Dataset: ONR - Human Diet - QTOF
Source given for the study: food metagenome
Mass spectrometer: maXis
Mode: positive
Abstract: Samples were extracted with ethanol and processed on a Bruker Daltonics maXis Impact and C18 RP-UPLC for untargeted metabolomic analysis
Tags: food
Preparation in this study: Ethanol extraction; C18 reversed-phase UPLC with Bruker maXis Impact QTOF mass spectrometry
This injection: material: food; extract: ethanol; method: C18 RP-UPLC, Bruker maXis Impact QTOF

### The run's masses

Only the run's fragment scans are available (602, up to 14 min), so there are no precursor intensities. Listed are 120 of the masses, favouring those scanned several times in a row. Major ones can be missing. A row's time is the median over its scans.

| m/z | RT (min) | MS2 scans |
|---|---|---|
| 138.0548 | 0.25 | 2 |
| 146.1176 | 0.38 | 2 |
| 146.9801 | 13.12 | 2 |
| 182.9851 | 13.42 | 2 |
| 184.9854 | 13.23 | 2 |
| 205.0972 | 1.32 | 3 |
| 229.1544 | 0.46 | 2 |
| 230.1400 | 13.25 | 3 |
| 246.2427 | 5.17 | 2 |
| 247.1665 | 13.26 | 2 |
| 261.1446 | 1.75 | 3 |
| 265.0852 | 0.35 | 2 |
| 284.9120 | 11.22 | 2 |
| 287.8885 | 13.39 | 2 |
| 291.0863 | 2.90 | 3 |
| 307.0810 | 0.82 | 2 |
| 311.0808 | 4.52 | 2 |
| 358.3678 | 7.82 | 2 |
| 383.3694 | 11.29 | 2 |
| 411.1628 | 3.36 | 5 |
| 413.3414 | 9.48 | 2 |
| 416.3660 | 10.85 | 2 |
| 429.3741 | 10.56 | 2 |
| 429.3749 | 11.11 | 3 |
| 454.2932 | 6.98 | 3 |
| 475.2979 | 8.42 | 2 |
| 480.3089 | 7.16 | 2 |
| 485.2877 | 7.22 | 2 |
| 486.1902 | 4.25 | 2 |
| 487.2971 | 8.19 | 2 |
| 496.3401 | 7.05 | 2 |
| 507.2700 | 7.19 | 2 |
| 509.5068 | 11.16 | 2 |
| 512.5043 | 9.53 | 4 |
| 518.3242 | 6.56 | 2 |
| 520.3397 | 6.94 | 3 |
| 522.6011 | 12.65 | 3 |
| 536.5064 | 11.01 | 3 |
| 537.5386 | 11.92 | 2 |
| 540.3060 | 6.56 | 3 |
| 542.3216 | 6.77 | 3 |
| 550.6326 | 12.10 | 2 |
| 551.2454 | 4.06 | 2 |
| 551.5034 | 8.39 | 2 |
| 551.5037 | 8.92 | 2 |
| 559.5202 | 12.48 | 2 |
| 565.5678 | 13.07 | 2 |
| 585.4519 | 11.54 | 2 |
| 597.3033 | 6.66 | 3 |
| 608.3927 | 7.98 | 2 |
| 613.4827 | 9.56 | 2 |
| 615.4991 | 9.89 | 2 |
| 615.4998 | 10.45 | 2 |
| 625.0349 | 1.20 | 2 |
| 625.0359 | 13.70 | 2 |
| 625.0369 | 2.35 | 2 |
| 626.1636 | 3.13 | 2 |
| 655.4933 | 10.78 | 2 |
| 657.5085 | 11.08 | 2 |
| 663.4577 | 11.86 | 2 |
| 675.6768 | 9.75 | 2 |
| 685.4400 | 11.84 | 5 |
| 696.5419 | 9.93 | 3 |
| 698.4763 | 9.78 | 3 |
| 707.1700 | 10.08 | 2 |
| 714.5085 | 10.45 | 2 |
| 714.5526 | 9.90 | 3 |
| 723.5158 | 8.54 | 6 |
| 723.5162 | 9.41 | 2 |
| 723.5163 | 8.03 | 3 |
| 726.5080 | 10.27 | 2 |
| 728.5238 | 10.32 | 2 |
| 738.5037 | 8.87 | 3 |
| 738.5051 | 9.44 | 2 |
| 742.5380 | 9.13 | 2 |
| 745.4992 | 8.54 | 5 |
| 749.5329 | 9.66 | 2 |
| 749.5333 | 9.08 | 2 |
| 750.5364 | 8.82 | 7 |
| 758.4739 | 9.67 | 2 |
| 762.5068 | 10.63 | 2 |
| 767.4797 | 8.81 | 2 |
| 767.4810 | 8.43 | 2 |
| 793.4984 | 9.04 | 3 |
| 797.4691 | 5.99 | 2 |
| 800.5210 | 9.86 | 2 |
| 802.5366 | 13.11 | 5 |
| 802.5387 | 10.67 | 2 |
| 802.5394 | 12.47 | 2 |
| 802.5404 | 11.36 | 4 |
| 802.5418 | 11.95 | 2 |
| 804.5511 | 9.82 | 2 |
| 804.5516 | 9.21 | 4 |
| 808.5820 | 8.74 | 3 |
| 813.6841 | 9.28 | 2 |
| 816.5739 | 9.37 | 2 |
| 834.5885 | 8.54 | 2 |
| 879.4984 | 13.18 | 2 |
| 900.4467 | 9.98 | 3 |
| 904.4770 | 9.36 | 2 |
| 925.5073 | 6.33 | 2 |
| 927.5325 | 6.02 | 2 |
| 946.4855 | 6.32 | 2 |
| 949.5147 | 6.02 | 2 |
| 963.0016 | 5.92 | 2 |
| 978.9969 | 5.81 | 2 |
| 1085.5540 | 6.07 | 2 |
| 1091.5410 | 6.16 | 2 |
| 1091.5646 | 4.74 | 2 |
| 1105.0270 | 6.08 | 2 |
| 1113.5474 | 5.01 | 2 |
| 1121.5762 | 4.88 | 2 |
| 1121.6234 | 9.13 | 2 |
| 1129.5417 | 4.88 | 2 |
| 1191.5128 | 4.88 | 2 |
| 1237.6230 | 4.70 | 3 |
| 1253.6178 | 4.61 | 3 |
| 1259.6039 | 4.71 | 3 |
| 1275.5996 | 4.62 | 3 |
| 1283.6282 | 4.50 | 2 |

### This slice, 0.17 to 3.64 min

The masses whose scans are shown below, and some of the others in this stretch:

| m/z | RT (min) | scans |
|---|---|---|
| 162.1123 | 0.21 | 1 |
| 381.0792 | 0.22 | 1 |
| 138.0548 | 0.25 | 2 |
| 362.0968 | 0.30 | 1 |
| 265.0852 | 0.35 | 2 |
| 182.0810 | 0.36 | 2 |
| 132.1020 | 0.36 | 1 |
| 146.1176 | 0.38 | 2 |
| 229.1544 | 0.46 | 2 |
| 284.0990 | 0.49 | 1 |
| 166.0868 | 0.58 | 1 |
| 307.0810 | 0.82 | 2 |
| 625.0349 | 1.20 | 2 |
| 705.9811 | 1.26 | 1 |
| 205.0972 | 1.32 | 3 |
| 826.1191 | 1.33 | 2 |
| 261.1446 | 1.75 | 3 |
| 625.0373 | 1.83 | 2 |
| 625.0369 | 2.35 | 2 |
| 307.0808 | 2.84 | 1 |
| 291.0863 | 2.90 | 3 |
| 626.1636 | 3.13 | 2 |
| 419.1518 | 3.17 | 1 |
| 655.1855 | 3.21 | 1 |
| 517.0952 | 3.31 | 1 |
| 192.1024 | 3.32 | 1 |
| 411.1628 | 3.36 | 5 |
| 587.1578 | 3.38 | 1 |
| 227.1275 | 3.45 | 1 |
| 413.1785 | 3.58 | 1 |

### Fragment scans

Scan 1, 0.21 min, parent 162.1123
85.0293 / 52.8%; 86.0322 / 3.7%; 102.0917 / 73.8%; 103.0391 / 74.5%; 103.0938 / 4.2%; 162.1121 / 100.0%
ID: Ion formula C7H16NO3+; adduct and structure open.
Fragment ions: 162.1121 C7H16NO3+ precursor; 103.0391 C4H7O3+ (C3H9N lost); 102.0917 C5H12NO+ (C2H4O2 lost); 85.0293 C4H5O2+

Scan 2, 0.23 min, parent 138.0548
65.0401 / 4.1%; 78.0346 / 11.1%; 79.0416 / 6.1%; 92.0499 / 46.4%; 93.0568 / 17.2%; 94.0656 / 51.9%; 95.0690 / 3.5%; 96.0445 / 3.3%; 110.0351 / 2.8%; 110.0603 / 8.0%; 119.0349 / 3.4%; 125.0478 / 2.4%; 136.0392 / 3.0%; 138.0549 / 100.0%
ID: Ion formula C7H8NO2+; adduct and structure open.
Fragment ions: 138.0549 C7H8NO2+ precursor; 110.0603 C6H8NO+ (CO lost); 96.0445 C5H6NO+ (C2H2O lost); 94.0656 C6H8N+ (CO2 lost); 93.0568 C6H7N+•; 92.0499 C6H6N+ (CH2O2 lost); 79.0416 C5H5N+•; 78.0346 C5H4N+ (C2H4O2 lost)

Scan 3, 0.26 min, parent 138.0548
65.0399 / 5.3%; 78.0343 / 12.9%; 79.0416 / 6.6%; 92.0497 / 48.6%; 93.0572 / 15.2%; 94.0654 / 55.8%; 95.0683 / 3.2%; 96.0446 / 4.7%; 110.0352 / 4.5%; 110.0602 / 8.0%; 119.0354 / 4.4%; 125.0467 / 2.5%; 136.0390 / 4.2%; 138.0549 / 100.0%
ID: Ion formula C7H8NO2+; adduct and structure open. Class: Pyridines and derivatives.
Fragment ions: 138.0549 C7H8NO2+ precursor; 110.0602 C6H8NO+ (CO lost); 96.0446 C5H6NO+ (C2H2O lost); 94.0654 C6H8N+ (CO2 lost); 93.0572 C6H7N+•; 92.0497 C6H6N+ (CH2O2 lost); 79.0416 C5H5N+•; 78.0343 C5H4N+ (C2H4O2 lost)

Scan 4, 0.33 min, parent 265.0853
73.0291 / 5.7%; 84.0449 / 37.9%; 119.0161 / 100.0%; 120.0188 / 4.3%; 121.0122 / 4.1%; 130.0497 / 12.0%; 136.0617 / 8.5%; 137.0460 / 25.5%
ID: Likely Glutamyl-S-methylcysteine, CSCC(NC(=O)CCC(N)C(=O)O)C(=O)O (C9H16N2O5S, [M+H]+).
Fragment ions: 130.0497 C5H8NO3+ from *C(=O)CCC(N)C(=O)O; 119.0161 C4H7O2S+ from *C(CSC)C(=O)O; 84.0449 C4H6NO+; 73.0291 C3H5O2+
Ranked candidates for C9H16N2O5S [M+H]+: Glutamyl-S-methylcysteine, CSCC(NC(=O)CCC(N)C(=O)O)C(=O)O, p=0.71; something else, p=0.29

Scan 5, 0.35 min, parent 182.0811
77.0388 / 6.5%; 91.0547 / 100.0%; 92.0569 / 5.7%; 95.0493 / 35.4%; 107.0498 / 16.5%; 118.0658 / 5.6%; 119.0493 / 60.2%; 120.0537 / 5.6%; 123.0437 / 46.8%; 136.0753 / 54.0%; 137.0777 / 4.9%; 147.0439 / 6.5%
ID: C9H11NO3, seen as [M+H]+. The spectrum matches Tyrosine, NC(Cc1ccc(O)cc1)C(=O)O (MSI level 2).
Fragment ions: 147.0439 C9H7O2+ (H2O + NH3 lost); 136.0753 C8H10NO+ tyrosine immonium; 123.0437 C7H7O2+ (C2H5NO lost); 119.0493 C8H7O+ (CH5NO2 lost); 118.0658 C8H8N+ (CH2O2 + H2O lost); 107.0498 C7H7O+ hydroxybenzyl; 95.0493 C6H7O+ from *c1ccc(O)cc1; 91.0547 C7H7+ benzyl/tropylium; 77.0388 C6H5+ phenyl

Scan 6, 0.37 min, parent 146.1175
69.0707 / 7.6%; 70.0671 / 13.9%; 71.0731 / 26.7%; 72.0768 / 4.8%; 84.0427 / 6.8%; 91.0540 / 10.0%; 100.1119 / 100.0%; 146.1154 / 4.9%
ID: Formula C7H15NO2, ion [M+H]+. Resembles N-Methylisoleucine (CCC(C)C(NC)C(=O)O) but not peak for peak; possibly an isomer.
Fragment ions: 100.1119 C6H14N+ (CH2O2 lost); 69.0707 C5H9+ (C2H7NO2 lost)

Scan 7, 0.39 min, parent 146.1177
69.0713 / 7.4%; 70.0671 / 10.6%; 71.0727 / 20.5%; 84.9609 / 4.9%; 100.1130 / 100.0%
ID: Ion formula C7H16NO2+; adduct and structure open.
Fragment ions: 100.1130 C6H14N+ (CH2O2 lost)

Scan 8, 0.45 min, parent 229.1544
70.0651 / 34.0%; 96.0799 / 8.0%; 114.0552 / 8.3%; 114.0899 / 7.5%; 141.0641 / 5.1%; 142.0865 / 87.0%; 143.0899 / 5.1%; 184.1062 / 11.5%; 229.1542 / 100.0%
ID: [M]+ of C11H21N2O3; best candidate, uncertain: Tmap, CC(C(=O)N1CCCC1C(=O)[O-])[N+](C)(C)C.
Fragment ions: 229.1542 C11H21N2O3+ precursor; 142.0865 C7H12NO2+ (C4H9NO lost); 114.0552 C5H8NO2+; 70.0651 C4H8N+
Ranked candidates for C11H20N2O3 [M]+: Tmap, CC(C(=O)N1CCCC1C(=O)[O-])[N+](C)(C)C, p=0.66; something else, p=0.34

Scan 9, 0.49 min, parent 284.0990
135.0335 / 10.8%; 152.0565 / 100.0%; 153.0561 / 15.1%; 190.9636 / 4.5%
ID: [M+H]+ of C10H13N5O5; a weak lead is Guanosine, Nc1nc2c(ncn2C2OC(CO)C(O)C2O)c(=O)[nH]1 or something close to it.
Fragment ions: 152.0565 C5H6N5O+
Ranked candidates for C10H13N5O5 [M+H]+: Guanosine, Nc1nc2c(ncn2C2OC(CO)C(O)C2O)c(=O)[nH]1, p=0.13; Crotonoside, Nc1nc(O)nc2c1ncn2C1OC(CO)C(O)C1O, p=0.05; something else, p=0.82

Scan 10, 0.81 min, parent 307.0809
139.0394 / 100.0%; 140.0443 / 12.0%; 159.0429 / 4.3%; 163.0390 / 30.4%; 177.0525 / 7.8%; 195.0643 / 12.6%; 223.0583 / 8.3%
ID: C15H14O7, seen as [M+H]+. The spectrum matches Epigallocatechin, Oc1cc(O)c2c(c1)OC(c1cc(O)c(O)c(O)c1)C(O)C2 (MSI level 2).
Fragment ions: 163.0390 C9H7O3+; 139.0394 C7H7O3+

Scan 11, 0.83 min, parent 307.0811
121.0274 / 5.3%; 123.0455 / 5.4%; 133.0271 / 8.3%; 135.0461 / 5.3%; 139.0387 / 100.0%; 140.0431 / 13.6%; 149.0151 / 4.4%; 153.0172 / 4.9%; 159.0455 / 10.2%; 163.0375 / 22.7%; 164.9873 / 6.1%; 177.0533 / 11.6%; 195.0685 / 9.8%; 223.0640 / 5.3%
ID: C15H14O7, seen as [M+H]+. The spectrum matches Epigallocatechin, Oc1cc(O)c2c(c1)OC(c1cc(O)c(O)c(O)c1)C(O)C2 (MSI level 2). Stereochemistry is not determined.
Fragment ions: 139.0387 C7H7O3+

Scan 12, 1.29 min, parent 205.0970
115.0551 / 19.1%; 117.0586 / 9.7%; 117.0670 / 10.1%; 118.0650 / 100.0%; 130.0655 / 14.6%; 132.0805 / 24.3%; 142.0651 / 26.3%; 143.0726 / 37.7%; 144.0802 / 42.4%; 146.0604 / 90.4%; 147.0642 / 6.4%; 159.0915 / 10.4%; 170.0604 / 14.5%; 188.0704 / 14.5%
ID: Tryptophan, C11H12N2O2, [M+H]+, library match (level 2). SMILES C(N)(Cc1c[nH]c2ccccc12)C(=O)O.
Fragment ions: 188.0704 C11H10NO2+ (NH3 lost); 170.0604 C11H8NO+ (H2O + NH3 lost); 159.0915 C10H11N2+ tryptophan immonium; 146.0604 C9H8NO+ (C2H5NO lost); 144.0802 C10H10N+ (CH3NO2 lost); 143.0726 C10H9N+•; 142.0651 C10H8N+ (CH5NO2 lost); 132.0805 C9H10N+ from *Cc1c[nH]c2ccccc12; 130.0655 C9H8N+ indolylmethyl (quinolinium); 118.0650 C8H8N+ from *c1c[nH]c2ccccc12; 115.0551 C9H7+ (C2H6N2O2 lost)

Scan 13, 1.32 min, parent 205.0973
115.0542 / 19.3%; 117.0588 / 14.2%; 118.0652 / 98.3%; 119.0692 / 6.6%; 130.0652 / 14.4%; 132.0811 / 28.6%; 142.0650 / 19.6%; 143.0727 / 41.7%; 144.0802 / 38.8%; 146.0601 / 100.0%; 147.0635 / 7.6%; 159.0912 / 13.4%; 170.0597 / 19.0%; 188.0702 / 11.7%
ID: Putatively Tryptophan (C11H12N2O2, [M+H]+): NC(Cc1c[nH]c2ccccc12)C(=O)O.
Fragment ions: 188.0702 C11H10NO2+ (NH3 lost); 170.0597 C11H8NO+ (H2O + NH3 lost); 159.0912 C10H11N2+ tryptophan immonium; 146.0601 C9H8NO+ (C2H5NO lost); 144.0802 C10H10N+ (CH3NO2 lost); 143.0727 C10H9N+•; 142.0650 C10H8N+ (CH5NO2 lost); 132.0811 C9H10N+ from *Cc1c[nH]c2ccccc12; 130.0652 C9H8N+ indolylmethyl (quinolinium); 118.0652 C8H8N+ from *c1c[nH]c2ccccc12; 115.0542 C9H7+ (C2H6N2O2 lost)

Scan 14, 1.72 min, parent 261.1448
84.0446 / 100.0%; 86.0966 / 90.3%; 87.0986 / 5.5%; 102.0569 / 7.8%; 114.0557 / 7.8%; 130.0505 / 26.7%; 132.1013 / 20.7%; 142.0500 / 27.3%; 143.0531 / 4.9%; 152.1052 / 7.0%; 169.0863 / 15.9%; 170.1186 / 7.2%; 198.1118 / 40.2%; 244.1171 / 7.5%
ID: Neutral formula C11H20N2O5 ([M+H]+); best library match gamma-Glutamylleucine, SMILES N(C(=O)CCC(N)C(=O)O)C(CC(C)C)C(=O)O. Isomers are not excluded.
Fragment ions: 170.1186 C9H16NO2+ (C2H5NO3 lost); 142.0500 C6H8NO3+; 132.1013 C6H14NO2+; 130.0505 C5H8NO3+; 86.0966 C5H12N+; 84.0446 C4H6NO+

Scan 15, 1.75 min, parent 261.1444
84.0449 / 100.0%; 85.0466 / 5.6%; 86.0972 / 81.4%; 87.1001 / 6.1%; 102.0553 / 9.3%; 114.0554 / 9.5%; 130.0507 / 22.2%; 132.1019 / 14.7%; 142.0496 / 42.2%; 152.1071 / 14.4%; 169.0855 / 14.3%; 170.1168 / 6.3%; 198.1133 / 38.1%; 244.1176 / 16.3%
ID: gamma-Glutamylleucine, CC(C)CC(NC(=O)CCC(N)C(=O)O)C(=O)O or a close isomer (C11H20N2O5, [M+H]+). Class: Carboxylic acids and derivatives.
Fragment ions: 244.1176 C11H18NO5+ (NH3 lost); 198.1133 C10H16NO3+ (CH5NO2 lost); 169.0855 C9H13O3+ (C2H8N2O2 lost); 152.1071 C9H14NO+; 142.0496 C6H8NO3+; 132.1019 C6H14NO2+; 130.0507 C5H8NO3+; 114.0554 C5H8NO2+; 102.0553 C4H8NO2+; 86.0972 C5H12N+; 84.0449 C4H6NO+
Ranked candidates for C11H20N2O5 [M+H]+: gamma-Glutamylleucine, CC(C)CC(NC(=O)CCC(N)C(=O)O)C(=O)O, p=0.48; gamma-Glu-Ile, CCC(C)C(NC(=O)CCC(N)C(=O)O)C(=O)O, p=0.05; CC(C)CC(NC(CCC(N)=O)C(=O)O)C(=O)O, p=0.04; Glu-Leu, CC(C)CC(NC(=O)C(N)CCC(=O)O)C(=O)O, p=0.03; something else, p=0.40

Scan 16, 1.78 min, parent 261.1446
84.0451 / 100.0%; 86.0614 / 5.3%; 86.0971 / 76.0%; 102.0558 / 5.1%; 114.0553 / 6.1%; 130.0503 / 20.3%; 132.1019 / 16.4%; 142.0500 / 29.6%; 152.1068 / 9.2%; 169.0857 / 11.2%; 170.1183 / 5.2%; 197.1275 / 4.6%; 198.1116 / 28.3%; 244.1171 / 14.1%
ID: [M+H]+ of C11H20N2O5. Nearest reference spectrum gamma-Glutamylleucine, CC(C)CC(NC(=O)CCC(N)C(=O)O)C(=O)O; the fit is partial, so an isomer is as likely.
Fragment ions: 170.1183 C9H16NO2+ (C2H5NO3 lost); 152.1068 C9H14NO+; 142.0500 C6H8NO3+; 132.1019 C6H14NO2+; 130.0503 C5H8NO3+; 86.0971 C5H12N+; 84.0451 C4H6NO+

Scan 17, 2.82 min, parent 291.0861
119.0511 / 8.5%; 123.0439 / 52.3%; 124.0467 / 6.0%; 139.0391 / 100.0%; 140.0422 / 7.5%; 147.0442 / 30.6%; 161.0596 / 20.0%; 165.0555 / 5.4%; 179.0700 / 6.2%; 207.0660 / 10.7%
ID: Level 2: epicatechin | C15H14O6 | [M+H]+ | Oc1cc(O)c2c(c1)OC(c1ccc(O)c(O)c1)C(O)C2 Could also be 3`,4,4`,5,7-Pentahydroxyflavan (Oc1cc(O)c2c(c1)OC(c1ccc(O)c(O)c1)CC2O).
Fragment ions: 207.0660 C11H11O4+ (C4H4O2 lost); 179.0700 C10H11O3+; 165.0555 C9H9O3+; 161.0596 C10H9O2+; 147.0442 C9H7O2+; 139.0391 C7H7O3+; 123.0439 C7H7O2+

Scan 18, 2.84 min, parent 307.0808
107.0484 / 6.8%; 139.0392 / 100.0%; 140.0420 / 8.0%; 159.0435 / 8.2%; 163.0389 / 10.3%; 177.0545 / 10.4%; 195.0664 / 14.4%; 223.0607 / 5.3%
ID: Putatively Epigallocatechin (C15H14O7, [M+H]+): Oc1cc(O)c2c(c1)OC(c1cc(O)c(O)c(O)c1)C(O)C2.
Fragment ions: 223.0607 C11H11O5+ (C4H4O2 lost); 195.0664 C10H11O4+; 177.0545 C10H9O3+; 163.0389 C9H7O3+; 159.0435 C10H7O2+; 139.0392 C7H7O3+

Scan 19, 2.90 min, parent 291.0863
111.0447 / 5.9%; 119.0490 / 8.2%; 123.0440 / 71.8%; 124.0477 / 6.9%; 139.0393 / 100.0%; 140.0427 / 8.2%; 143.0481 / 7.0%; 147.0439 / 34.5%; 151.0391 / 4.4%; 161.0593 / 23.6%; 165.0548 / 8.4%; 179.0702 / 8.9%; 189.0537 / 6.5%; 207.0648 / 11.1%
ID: [M+H]+, C15H14O6, Oc1cc(O)c2c(c1)OC(c1ccc(O)c(O)c1)C(O)C2, epicatechin [level 2] The spectrum does not separate it from 3`,4,4`,5,7-Pentahydroxyflavan (Oc1cc(O)c2c(c1)OC(c1ccc(O)c(O)c1)CC2O).
Fragment ions: 207.0648 C11H11O4+ (C4H4O2 lost); 179.0702 C10H11O3+; 165.0548 C9H9O3+; 161.0593 C10H9O2+; 151.0391 C8H7O3+; 147.0439 C9H7O2+; 139.0393 C7H7O3+; 123.0440 C7H7O2+; 119.0490 C8H7O+; 111.0447 C6H7O2+

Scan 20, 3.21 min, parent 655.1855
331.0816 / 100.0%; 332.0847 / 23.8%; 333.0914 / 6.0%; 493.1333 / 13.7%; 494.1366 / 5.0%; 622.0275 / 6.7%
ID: Ion formula C29H35O17+; adduct and structure open.
Fragment ions: 493.1333 C23H25O12+; 333.0914 C24H13O2+; 331.0816 C17H15O7+

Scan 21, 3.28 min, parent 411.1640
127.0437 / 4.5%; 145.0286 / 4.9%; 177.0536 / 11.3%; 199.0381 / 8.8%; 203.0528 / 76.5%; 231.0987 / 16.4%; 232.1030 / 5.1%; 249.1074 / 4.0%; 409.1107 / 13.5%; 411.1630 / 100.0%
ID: Ion formula probably C18H28NaO9+. This scan alone may not settle the call.
Fragment ions: 411.1630 C18H28NaO9+ precursor; 231.0987 C12H16NaO3+; 203.0528 C6H12NaO6+; 145.0286 C9H5O2+

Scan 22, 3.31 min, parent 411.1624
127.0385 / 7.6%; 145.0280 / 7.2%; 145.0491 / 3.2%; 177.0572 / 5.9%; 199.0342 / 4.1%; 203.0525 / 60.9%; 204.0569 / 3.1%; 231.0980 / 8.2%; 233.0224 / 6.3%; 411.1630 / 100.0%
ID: Ion formula probably C18H28NaO9+.
Fragment ions: 411.1630 C18H28NaO9+ precursor; 203.0525 C6H12NaO6+; 145.0491 C6H9O4+; 145.0280 C9H5O2+; 127.0385 C6H7O3+

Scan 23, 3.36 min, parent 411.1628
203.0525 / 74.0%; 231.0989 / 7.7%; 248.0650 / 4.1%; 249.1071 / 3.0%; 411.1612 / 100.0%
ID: C18H28NaO9+; most likely C18H28O9 as [M+Na]+. No structure assigned.
Fragment ions: 411.1612 C18H28NaO9+ precursor; 231.0989 C12H16NaO3+; 203.0525 C6H12NaO6+
Ranked candidates for C18H28O9 [M+Na]+: beta-Glucopyranosyl-11-hydroxyjasmonic acid, CC(C=CCC1C(=O)CCC1CC(=O)O)OC1OC(CO)C(O)C(O)C1O, p=0.10; CC=CC(CC1C(=O)CCC1CC(=O)O)OC1OC(CO)C(O)C(O)C1O, p=0.08; something else, p=0.82

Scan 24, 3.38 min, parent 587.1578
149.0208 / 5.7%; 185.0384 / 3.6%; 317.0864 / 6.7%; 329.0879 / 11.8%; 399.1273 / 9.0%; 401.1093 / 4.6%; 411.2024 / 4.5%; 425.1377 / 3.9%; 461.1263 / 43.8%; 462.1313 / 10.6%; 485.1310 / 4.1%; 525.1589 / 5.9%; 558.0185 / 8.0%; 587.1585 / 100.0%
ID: [M+Na]+ of C23H32O16; a weak lead is Cc1occc(=O)c1OC1OC(COC(=O)CC(C)(O)CC(=O)O)C(O)C(O)C1OC1OCC(O)(CO)C1O or something close to it.
Fragment ions: 587.1585 C23H32NaO16+ precursor; 525.1589 C22H30NaO13+ (CH2O3 lost); 485.1310 C21H25O13+; 461.1263 C17H26NaO13+; 401.1093 C17H21O11+; 399.1273 C16H24NaO10+; 329.0879 C14H17O9+; 317.0864 C13H17O9+; 149.0208 C6H6NaO3+

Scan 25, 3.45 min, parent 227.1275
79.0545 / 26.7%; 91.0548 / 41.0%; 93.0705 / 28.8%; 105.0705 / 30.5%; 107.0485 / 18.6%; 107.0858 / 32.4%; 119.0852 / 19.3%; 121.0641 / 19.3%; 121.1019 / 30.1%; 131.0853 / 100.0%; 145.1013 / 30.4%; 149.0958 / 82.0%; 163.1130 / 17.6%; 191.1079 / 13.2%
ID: Putatively 12-hydroxyjasmonic acid (C12H18O4, [M+H]+): O=C(O)CC1CCC(=O)C1CC=CCCO Isomers are not excluded.
Fragment ions: 191.1079 C12H15O2+ (2 H2O lost); 149.0958 C10H13O+ (C2H6O3 lost); 145.1013 C11H13+; 131.0853 C10H11+; 121.1019 C9H13+; 121.0641 C8H9O+; 119.0852 C9H11+; 107.0858 C8H11+; 107.0485 C7H7O+; 105.0705 C8H9+; 93.0705 C7H9+; 91.0548 C7H7+; 79.0545 C6H7+

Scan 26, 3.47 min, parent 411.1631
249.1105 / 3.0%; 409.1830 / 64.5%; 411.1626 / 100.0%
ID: C18H28NaO9+; most likely C18H28O9 as [M+Na]+. No structure assigned.

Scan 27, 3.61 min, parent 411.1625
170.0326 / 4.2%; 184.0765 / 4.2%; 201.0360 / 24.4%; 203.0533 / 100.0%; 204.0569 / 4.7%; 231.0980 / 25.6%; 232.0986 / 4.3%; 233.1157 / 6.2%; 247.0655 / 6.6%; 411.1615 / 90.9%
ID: C18H28NaO9+; most likely C18H28O9 as [M+Na]+. No structure assigned. This scan alone may not settle the call.
Fragment ions: 411.1615 C18H28NaO9+ precursor; 233.1157 C12H18NaO3+; 203.0533 C6H12NaO6+

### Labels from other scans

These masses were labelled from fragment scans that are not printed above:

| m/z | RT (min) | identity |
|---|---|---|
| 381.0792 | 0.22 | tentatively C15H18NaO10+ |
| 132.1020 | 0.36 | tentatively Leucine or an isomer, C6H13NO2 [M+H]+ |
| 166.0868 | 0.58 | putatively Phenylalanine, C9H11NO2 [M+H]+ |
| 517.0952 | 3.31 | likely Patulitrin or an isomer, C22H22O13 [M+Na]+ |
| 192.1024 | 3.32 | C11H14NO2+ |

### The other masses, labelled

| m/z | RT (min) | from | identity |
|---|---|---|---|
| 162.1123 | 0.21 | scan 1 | C7H16NO3+ |
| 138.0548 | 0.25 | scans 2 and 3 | C7H8NO2+ |
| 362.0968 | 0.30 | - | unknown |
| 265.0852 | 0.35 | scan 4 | likely Glutamyl-S-methylcysteine, C9H16N2O5S [M+H]+ |
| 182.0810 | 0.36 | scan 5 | putatively Tyrosine, C9H11NO3 [M+H]+ |
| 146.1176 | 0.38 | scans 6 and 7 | tentatively N-Methylisoleucine or an isomer, C7H15NO2 [M+H]+ |
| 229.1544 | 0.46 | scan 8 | tentatively Tmap, C11H21N2O3 [M]+ |
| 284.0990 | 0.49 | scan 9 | tentatively Guanosine or an isomer, C10H13N5O5 [M+H]+ |
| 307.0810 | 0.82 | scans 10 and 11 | putatively Epigallocatechin, C15H14O7 [M+H]+ |
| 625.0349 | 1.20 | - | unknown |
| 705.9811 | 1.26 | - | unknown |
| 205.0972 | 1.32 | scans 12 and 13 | putatively Tryptophan, C11H12N2O2 [M+H]+ |
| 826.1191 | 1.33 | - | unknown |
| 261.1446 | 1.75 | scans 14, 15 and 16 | putatively gamma-Glutamylleucine or an isomer, C11H20N2O5 [M+H]+ |
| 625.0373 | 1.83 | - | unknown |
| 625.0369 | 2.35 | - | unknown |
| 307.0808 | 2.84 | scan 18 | putatively Epigallocatechin, C15H14O7 [M+H]+ |
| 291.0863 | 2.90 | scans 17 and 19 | putatively epicatechin or an isomer, C15H14O6 [M+H]+ |
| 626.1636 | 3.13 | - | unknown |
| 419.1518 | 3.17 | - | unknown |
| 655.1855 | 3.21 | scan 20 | C29H35O17+ |
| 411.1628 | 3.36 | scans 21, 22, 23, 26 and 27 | probably C18H28O9 [M+Na]+ |
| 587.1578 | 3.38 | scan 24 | tentatively Cc1occc(=O)c1OC1OC(COC(=O)CC(C)(O)CC(=O)O)C(O)C(O)C1OC1OCC(O)(CO)C1O or an isomer, C23H32O16 [M+Na]+ |
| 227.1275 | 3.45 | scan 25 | putatively 12-hydroxyjasmonic acid, C12H18O4 [M+H]+ |
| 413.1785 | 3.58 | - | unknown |